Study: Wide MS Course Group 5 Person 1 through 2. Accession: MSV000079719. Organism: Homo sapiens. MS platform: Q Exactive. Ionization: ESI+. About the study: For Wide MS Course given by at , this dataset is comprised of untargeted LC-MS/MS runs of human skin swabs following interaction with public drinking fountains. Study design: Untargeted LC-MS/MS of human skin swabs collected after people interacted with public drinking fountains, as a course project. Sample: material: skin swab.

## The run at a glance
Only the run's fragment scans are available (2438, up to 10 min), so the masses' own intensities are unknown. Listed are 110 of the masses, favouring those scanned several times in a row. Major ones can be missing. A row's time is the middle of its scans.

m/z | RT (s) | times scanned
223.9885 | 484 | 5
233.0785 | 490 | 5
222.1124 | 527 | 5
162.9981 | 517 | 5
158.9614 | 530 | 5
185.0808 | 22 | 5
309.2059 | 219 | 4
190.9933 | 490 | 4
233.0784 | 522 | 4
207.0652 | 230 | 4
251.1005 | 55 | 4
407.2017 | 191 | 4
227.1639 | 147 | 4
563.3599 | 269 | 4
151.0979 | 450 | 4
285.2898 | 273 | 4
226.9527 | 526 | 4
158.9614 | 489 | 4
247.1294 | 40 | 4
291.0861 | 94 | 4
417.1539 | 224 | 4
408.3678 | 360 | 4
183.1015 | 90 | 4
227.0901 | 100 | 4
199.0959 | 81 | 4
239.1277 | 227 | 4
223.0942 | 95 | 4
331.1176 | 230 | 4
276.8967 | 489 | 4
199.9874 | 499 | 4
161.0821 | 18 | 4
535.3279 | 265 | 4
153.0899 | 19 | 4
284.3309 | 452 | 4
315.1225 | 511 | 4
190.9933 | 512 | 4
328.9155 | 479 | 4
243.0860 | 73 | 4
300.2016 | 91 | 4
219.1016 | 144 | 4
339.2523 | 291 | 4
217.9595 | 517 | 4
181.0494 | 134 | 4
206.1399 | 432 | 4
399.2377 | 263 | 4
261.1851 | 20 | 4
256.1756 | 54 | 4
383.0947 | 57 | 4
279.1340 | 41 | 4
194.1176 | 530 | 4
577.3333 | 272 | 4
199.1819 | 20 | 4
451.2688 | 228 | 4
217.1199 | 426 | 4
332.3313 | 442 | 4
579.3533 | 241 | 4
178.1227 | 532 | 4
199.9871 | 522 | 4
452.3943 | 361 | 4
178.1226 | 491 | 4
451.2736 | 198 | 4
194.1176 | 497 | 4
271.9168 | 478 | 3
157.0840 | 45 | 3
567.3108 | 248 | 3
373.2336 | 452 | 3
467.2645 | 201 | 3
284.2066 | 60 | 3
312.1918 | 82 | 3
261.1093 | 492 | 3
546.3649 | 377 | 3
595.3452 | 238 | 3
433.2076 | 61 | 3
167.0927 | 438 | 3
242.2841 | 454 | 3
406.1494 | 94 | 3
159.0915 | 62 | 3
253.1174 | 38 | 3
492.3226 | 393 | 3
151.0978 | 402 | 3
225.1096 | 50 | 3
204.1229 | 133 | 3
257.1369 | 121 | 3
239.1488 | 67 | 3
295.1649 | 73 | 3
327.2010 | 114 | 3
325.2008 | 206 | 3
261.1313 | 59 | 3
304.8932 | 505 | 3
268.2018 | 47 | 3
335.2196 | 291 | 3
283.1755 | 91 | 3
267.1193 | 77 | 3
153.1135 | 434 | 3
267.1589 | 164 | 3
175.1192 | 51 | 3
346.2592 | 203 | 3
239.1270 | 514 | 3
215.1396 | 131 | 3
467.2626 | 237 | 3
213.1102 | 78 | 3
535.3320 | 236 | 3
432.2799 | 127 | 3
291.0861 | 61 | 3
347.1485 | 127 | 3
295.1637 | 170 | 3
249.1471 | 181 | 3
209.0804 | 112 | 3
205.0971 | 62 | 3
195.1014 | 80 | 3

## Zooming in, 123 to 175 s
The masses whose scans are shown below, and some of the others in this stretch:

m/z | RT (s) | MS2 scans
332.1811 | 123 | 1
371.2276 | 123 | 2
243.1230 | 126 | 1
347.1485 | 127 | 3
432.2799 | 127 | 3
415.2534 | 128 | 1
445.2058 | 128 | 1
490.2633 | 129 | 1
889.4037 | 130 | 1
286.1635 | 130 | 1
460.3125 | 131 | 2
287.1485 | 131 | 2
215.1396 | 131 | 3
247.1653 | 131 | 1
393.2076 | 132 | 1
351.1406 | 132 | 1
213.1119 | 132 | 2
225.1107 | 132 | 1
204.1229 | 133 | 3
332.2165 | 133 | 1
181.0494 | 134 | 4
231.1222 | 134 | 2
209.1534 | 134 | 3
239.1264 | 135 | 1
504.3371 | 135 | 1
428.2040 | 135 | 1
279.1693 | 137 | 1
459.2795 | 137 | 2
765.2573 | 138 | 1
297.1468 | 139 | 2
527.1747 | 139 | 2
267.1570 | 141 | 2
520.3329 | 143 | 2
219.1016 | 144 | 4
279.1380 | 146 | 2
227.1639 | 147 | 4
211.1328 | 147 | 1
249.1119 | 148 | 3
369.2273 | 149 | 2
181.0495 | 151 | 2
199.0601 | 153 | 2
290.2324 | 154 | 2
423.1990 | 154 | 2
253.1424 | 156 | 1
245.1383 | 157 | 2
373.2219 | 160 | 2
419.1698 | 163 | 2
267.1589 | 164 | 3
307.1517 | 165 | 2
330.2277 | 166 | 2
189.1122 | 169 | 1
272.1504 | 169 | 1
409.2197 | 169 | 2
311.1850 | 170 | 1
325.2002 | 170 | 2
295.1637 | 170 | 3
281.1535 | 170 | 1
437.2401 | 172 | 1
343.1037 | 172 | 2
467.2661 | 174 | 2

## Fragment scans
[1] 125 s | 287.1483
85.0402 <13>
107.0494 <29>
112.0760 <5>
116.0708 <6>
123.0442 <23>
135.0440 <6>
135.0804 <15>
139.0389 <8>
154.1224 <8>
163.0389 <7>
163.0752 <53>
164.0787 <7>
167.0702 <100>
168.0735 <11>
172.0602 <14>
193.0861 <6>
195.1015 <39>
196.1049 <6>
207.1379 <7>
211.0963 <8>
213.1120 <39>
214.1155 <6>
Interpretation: Assigned product ions: 213.1120 C11H17O4+, 195.1015 C11H15O3+, 167.0702 C9H11O3+, 135.0804 C9H11O+, 123.0442 C7H7O2+, 107.0494 C7H7O+. Ion C14H23O6+, likely [M+H]+ of C14H22O6; structure open.
Structure candidates for C14H22O6 [M+H]+, most likely first:
- COc1cc(CCCO)cc(OC)c1OC(CO)CO 14%
- none of these 86%

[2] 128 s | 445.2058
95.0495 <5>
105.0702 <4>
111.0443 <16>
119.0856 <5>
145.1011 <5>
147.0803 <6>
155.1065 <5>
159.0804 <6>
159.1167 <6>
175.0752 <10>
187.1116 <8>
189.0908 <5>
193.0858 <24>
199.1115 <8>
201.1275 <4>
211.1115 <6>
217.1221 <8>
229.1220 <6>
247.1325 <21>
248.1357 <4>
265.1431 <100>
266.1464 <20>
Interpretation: Level 2: C21H32O10 | [M+H]+ | C(C(=O)O)=C(C)C=CC1(O)C2(C)COC1(C)CC(OC1OC(CO)C(O)C(O)C1O)C2 No standard was run, so an isomer is possible.

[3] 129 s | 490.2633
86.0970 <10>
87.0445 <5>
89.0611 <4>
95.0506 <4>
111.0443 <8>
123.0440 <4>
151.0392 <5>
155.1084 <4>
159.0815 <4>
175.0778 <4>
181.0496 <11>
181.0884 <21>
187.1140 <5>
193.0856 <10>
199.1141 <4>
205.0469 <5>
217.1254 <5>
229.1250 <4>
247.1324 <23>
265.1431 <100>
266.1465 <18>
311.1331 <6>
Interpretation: Best ion formula, uncertain: C23H40NO10+.

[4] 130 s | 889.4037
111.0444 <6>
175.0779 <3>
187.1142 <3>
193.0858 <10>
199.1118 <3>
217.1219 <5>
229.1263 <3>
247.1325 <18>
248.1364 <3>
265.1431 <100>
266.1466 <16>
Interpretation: Appears at about the same time as scan 2, and the two masses fit one molecule, C21H32O10, as [M+H]+ there and [2M+H]+ here. That would make the ion C42H65O20+.

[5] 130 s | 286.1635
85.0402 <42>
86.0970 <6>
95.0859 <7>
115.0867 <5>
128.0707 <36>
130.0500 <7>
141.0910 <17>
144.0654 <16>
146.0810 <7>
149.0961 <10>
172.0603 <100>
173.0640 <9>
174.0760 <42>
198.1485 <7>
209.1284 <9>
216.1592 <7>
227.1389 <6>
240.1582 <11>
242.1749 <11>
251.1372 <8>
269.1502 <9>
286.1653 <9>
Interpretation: Mass differences fit CO2 to 242.1749, CH2O2 to 240.1582. Ion C14H24NO5+, likely [M+H]+ of C14H23NO5; structure open. Likely class: Carboxylic acids and derivatives. A better scan would help confirm this.

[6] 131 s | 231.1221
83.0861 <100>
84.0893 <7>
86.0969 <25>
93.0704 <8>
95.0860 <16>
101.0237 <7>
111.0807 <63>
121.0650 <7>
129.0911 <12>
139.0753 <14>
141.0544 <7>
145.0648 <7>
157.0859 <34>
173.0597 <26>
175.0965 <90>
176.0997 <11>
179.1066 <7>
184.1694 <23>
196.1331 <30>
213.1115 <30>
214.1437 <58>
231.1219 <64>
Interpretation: Mass differences fit H2O to 213.1115. Small ions: 111.0807 C7H11O+, 95.0860 C7H11+, 93.0704 C7H9+, 86.0969 C5H12N+, 83.0861 C6H11+. Possible markers: 86.0969 (leucine or isoleucine immonium).

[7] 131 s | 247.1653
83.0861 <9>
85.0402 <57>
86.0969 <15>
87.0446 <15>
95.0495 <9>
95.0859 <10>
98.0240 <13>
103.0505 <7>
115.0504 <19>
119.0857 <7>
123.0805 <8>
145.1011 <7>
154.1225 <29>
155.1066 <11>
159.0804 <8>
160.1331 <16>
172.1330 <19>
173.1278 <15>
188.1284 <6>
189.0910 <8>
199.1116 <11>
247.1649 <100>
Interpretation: Mass differences fit C2H5NO2 to 172.1330. Small ions: 115.0504 C4H7N2O2+, 95.0859 C7H11+, 87.0446 C4H7O2+, 86.0969 C5H12N+, 85.0402 C3H5N2O+. Possible markers: 86.0969 (leucine or isoleucine immonium). Tentative formulas, best first: C11H23N2O4+, score 0.34.

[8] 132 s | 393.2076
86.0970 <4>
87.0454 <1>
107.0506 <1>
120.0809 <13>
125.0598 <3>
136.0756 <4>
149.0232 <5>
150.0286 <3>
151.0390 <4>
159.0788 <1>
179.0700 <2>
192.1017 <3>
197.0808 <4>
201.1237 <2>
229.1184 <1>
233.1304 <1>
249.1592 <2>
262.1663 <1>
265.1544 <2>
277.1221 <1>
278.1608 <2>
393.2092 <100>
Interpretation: Small ions: 120.0809 C8H10N+, 86.0970 C5H12N+. Possible markers: 120.0809 (phenylalanine immonium), 86.0970 (leucine or isoleucine immonium).

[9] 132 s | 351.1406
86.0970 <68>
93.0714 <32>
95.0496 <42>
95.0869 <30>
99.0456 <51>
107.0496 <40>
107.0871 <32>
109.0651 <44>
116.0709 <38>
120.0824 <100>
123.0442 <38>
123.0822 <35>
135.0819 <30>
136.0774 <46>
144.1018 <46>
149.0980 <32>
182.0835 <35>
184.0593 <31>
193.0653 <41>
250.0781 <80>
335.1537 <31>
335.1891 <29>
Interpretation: Small ions: 116.0709 C5H10NO2+, 109.0651 C7H9O+, 107.0496 C7H7O+, 95.0496 C6H7O+, 86.0970 C5H12N+. Possible markers: 86.0970 (leucine or isoleucine immonium).

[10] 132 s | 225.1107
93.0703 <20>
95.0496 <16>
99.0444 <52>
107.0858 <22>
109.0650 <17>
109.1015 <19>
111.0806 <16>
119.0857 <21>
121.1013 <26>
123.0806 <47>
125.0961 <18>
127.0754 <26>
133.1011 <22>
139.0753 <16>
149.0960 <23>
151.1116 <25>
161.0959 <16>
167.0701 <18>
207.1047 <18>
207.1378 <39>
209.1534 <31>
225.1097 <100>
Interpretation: Mass differences fit CH2O2 + H2O to 161.0959, C2H2O3 to 151.1116. Small ions: 133.1011 C10H13+, 121.1013 C9H13+, 119.0857 C9H11+, 107.0858 C8H11+, 99.0444 C5H7O2+.

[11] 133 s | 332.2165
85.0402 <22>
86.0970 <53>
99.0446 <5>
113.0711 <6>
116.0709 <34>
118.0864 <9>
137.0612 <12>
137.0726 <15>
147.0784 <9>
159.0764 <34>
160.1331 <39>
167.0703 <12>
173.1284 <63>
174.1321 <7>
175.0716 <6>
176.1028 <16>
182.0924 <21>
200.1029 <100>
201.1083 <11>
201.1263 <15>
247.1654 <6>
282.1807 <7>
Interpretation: Best ion formula, uncertain: C15H30N3O5+. A better scan would help confirm this.

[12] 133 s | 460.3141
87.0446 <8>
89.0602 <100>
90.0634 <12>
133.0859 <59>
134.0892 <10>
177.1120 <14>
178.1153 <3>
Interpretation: [M+NH4]+ of C20H42O10; best candidate, uncertain: PEG-10EO, CCOCCOCCOCCOCCOCCOCCOCCOCCOCCO. Likely class: Organooxygen compounds.
Structure candidates for C20H42O10 [M+NH4]+, most likely first:
- PEG-10EO, CCOCCOCCOCCOCCOCCOCCOCCOCCOCCO 54%
- none of these 46%

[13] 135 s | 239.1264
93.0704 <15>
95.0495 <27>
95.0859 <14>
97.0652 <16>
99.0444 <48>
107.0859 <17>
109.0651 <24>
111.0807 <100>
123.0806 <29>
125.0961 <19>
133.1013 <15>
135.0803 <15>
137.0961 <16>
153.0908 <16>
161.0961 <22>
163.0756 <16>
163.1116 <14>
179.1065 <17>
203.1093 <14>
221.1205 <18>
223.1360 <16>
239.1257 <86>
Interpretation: Mass differences fit C2H4O2 to 179.1065. Small ions: 111.0807 C7H11O+, 109.0651 C7H9O+, 107.0859 C8H11+, 99.0444 C5H7O2+, 95.0495 C6H7O+. Tentative formulas, best first: C13H19O4+, score 0.28. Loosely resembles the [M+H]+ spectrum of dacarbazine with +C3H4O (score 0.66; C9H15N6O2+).

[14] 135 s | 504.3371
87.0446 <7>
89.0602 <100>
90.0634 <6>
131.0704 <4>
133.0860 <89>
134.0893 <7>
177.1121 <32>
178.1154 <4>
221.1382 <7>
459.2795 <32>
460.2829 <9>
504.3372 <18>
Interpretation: Mass differences fit C2H7N to 459.2795. [M+NH4]+ of C22H46O11; best candidate, uncertain: CCOCCOCCOCCOCCOCCOCCOCCOCCOCCOCCO. Likely class: Organooxygen compounds.
Structure candidates for C22H46O11 [M+NH4]+, most likely first:
- CCOCCOCCOCCOCCOCCOCCOCCOCCOCCOCCO 64%
- OCCOCCOCCOCCOCCCCOCCOCCOCCOCCOCCO 3%
- none of these 33%

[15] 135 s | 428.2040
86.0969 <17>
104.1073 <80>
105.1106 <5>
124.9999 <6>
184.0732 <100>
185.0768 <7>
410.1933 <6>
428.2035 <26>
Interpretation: Fragments: 410.1933 C17H33NO8P+, 184.0732 C5H15NO4P+, 124.9999 C2H6O4P+, 104.1073 C5H14NO+, 86.0969 C5H12N+. Likely the lipid LPC 9:1;O2 (C17H34NO9P, [M+H]+).

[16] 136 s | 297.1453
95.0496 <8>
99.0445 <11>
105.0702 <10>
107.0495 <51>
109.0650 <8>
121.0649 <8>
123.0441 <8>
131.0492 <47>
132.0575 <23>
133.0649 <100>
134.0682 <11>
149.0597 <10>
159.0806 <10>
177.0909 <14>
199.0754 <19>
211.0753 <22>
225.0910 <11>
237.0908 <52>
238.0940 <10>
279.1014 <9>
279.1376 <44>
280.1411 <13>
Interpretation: Small ions: 109.0650 C7H9O+, 107.0495 C7H7O+, 105.0702 C8H9+, 99.0445 C5H7O2+, 95.0496 C6H7O+.

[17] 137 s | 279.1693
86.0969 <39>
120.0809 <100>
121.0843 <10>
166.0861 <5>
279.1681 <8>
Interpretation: Tentatively H-Phe-Leu-OH, CC(C)CC(NC(=O)C(N)Cc1ccccc1)C(=O)O or a related isomer (C15H22N2O3, [M+H]+).

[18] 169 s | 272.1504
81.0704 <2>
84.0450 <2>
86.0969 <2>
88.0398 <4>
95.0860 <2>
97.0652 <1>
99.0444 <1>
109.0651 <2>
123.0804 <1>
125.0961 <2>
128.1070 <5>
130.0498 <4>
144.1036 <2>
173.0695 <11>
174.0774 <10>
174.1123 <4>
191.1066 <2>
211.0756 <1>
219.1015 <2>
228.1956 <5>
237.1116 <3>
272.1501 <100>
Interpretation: Fragment formulas: 174.0774 C8H8N5+, 128.1070 C7H14NO+, 125.0961 C8H13O+, 109.0651 C7H9O+. [M+H]+ of C14H17N5O; best candidate, uncertain: 1,N6-4-Oxo-(2E)-nonenal-adenine, CCCCCC(=O)Cc1cnc2c3[nH]cnc3ncn12.
Structure candidates for C14H17N5O [M+H]+, most likely first:
- 1,N6-4-Oxo-(2E)-nonenal-adenine, CCCCCC(=O)Cc1cnc2c3[nH]cnc3ncn12 65%
- none of these 35%

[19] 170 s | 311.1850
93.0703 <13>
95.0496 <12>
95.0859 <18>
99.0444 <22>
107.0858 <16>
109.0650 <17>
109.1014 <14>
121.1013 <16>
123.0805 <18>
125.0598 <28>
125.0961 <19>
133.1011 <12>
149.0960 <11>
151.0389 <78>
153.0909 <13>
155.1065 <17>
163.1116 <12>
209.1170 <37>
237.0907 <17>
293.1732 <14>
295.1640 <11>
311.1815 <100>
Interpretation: Tentative formulas, best first: C17H27O5+, score 0.90. Assuming C17H27O5+: fragments: 209.1170 C12H17O3+, 151.0389 C8H7O3+, 125.0598 C7H9O2+. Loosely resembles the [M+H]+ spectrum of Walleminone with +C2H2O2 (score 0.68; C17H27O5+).

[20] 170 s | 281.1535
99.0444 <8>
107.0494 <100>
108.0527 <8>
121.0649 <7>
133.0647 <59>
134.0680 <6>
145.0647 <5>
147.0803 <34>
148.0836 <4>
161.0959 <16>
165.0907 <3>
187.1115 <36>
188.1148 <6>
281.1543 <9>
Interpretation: Assigned product ions: 187.1115 C13H15O+, 161.0959 C11H13O+, 147.0803 C10H11O+, 133.0647 C9H9O+, 107.0494 C7H7O+, 99.0444 C5H7O2+. The ion is C19H21O2+.

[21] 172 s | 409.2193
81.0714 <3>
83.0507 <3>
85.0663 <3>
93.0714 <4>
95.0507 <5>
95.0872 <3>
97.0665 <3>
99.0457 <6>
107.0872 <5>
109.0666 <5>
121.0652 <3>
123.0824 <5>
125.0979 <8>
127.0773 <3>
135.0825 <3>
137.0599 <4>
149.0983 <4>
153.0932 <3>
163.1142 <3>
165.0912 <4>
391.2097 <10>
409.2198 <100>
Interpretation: Mass differences fit H2O to 391.2097. Small ions: 121.0652 C8H9O+.

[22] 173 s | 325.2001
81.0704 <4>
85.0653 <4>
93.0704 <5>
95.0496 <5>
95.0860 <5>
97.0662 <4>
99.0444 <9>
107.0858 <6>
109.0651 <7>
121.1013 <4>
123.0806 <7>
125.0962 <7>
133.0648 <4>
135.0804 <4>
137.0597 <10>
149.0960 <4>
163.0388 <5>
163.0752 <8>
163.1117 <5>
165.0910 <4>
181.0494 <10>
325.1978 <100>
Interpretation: Small ions: 109.0651 C7H9O+, 107.0858 C8H11+, 99.0444 C5H7O2+, 95.0860 C7H11+, 93.0704 C7H9+. Tentative formulas, best first: C18H29O5+, score 0.78.

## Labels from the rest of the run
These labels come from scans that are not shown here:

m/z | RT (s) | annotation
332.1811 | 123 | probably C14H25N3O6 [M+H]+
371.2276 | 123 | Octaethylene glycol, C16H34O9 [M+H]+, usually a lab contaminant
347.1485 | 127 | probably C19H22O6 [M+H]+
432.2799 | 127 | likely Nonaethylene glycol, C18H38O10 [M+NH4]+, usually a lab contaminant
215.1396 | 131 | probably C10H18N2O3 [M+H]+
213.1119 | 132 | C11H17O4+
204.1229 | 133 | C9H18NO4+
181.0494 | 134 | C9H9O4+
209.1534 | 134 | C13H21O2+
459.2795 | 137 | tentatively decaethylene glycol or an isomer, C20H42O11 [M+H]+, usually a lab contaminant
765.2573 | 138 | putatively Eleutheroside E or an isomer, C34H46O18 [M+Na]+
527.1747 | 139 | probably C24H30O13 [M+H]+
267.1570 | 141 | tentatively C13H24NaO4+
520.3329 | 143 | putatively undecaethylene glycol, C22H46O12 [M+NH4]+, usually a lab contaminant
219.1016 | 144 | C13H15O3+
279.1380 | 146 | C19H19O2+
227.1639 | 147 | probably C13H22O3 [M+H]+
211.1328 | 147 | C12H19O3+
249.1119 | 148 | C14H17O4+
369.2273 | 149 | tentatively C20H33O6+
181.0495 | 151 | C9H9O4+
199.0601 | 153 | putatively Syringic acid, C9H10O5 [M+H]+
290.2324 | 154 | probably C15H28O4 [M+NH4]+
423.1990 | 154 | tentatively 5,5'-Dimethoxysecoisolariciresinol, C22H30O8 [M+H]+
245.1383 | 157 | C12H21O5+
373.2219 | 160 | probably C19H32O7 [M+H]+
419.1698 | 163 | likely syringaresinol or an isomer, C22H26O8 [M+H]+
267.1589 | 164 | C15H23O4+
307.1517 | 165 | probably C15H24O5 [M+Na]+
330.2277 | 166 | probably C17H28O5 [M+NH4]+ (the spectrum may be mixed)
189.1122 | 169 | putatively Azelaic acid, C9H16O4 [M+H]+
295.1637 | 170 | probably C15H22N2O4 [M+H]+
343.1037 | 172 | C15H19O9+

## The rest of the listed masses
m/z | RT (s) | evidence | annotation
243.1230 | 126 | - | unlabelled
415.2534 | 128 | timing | probably [M+H]+ of the molecule that gives 432.2799 (likely Nonaethylene glycol), usually a lab contaminant
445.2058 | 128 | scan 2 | putatively CC(C=CC1(O)C2(C)COC1(C)CC(OC1OC(CO)C(O)C(O)C1O)C2)=CC(=O)O or an isomer, C21H32O10 [M+H]+
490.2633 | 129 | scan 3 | tentatively C23H40NO10+
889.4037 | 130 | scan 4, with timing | probably [2M+H]+ of the molecule that gives 445.2058 (C21H32O10)
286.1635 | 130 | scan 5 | probably C14H23NO5 [M+H]+
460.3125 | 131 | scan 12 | tentatively PEG-10EO, C20H42O10 [M+NH4]+, usually a lab contaminant
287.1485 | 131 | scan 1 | probably C14H22O6 [M+H]+
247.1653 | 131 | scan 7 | unlabelled
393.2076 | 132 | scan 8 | unlabelled
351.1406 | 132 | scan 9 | unlabelled
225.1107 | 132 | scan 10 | unlabelled
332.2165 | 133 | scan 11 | tentatively C15H30N3O5+
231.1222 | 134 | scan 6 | unlabelled
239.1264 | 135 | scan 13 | unlabelled
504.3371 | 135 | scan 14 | tentatively CCOCCOCCOCCOCCOCCOCCOCCOCCOCCOCCO, C22H46O11 [M+NH4]+, usually a lab contaminant
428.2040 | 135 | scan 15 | likely LPC 9:1;O2, C17H34NO9P [M+H]+
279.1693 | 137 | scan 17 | tentatively H-Phe-Leu-OH or an isomer, C15H22N2O3 [M+H]+
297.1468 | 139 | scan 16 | unlabelled
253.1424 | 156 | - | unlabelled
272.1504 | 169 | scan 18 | tentatively 1,N6-4-Oxo-(2E)-nonenal-adenine, C14H17N5O [M+H]+
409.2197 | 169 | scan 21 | unlabelled
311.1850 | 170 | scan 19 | unlabelled
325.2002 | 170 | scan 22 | unlabelled
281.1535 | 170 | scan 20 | C19H21O2+
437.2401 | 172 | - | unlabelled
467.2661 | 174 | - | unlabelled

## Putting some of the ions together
- At 127 s, 2 masses probably come from one molecule, likely Nonaethylene glycol (C18H38O10), usually a lab contaminant: 432.2799 [M+NH4]+ and 415.2534 [M+H]+.
- At 128 s, 2 masses probably come from one molecule, putatively CC(C=CC1(O)C2(C)COC1(C)CC(OC1OC(CO)C(O)C(O)C1O)C2)=CC(=O)O or an isomer (C21H32O10): 445.2058 [M+H]+ and 889.4037 [2M+H]+.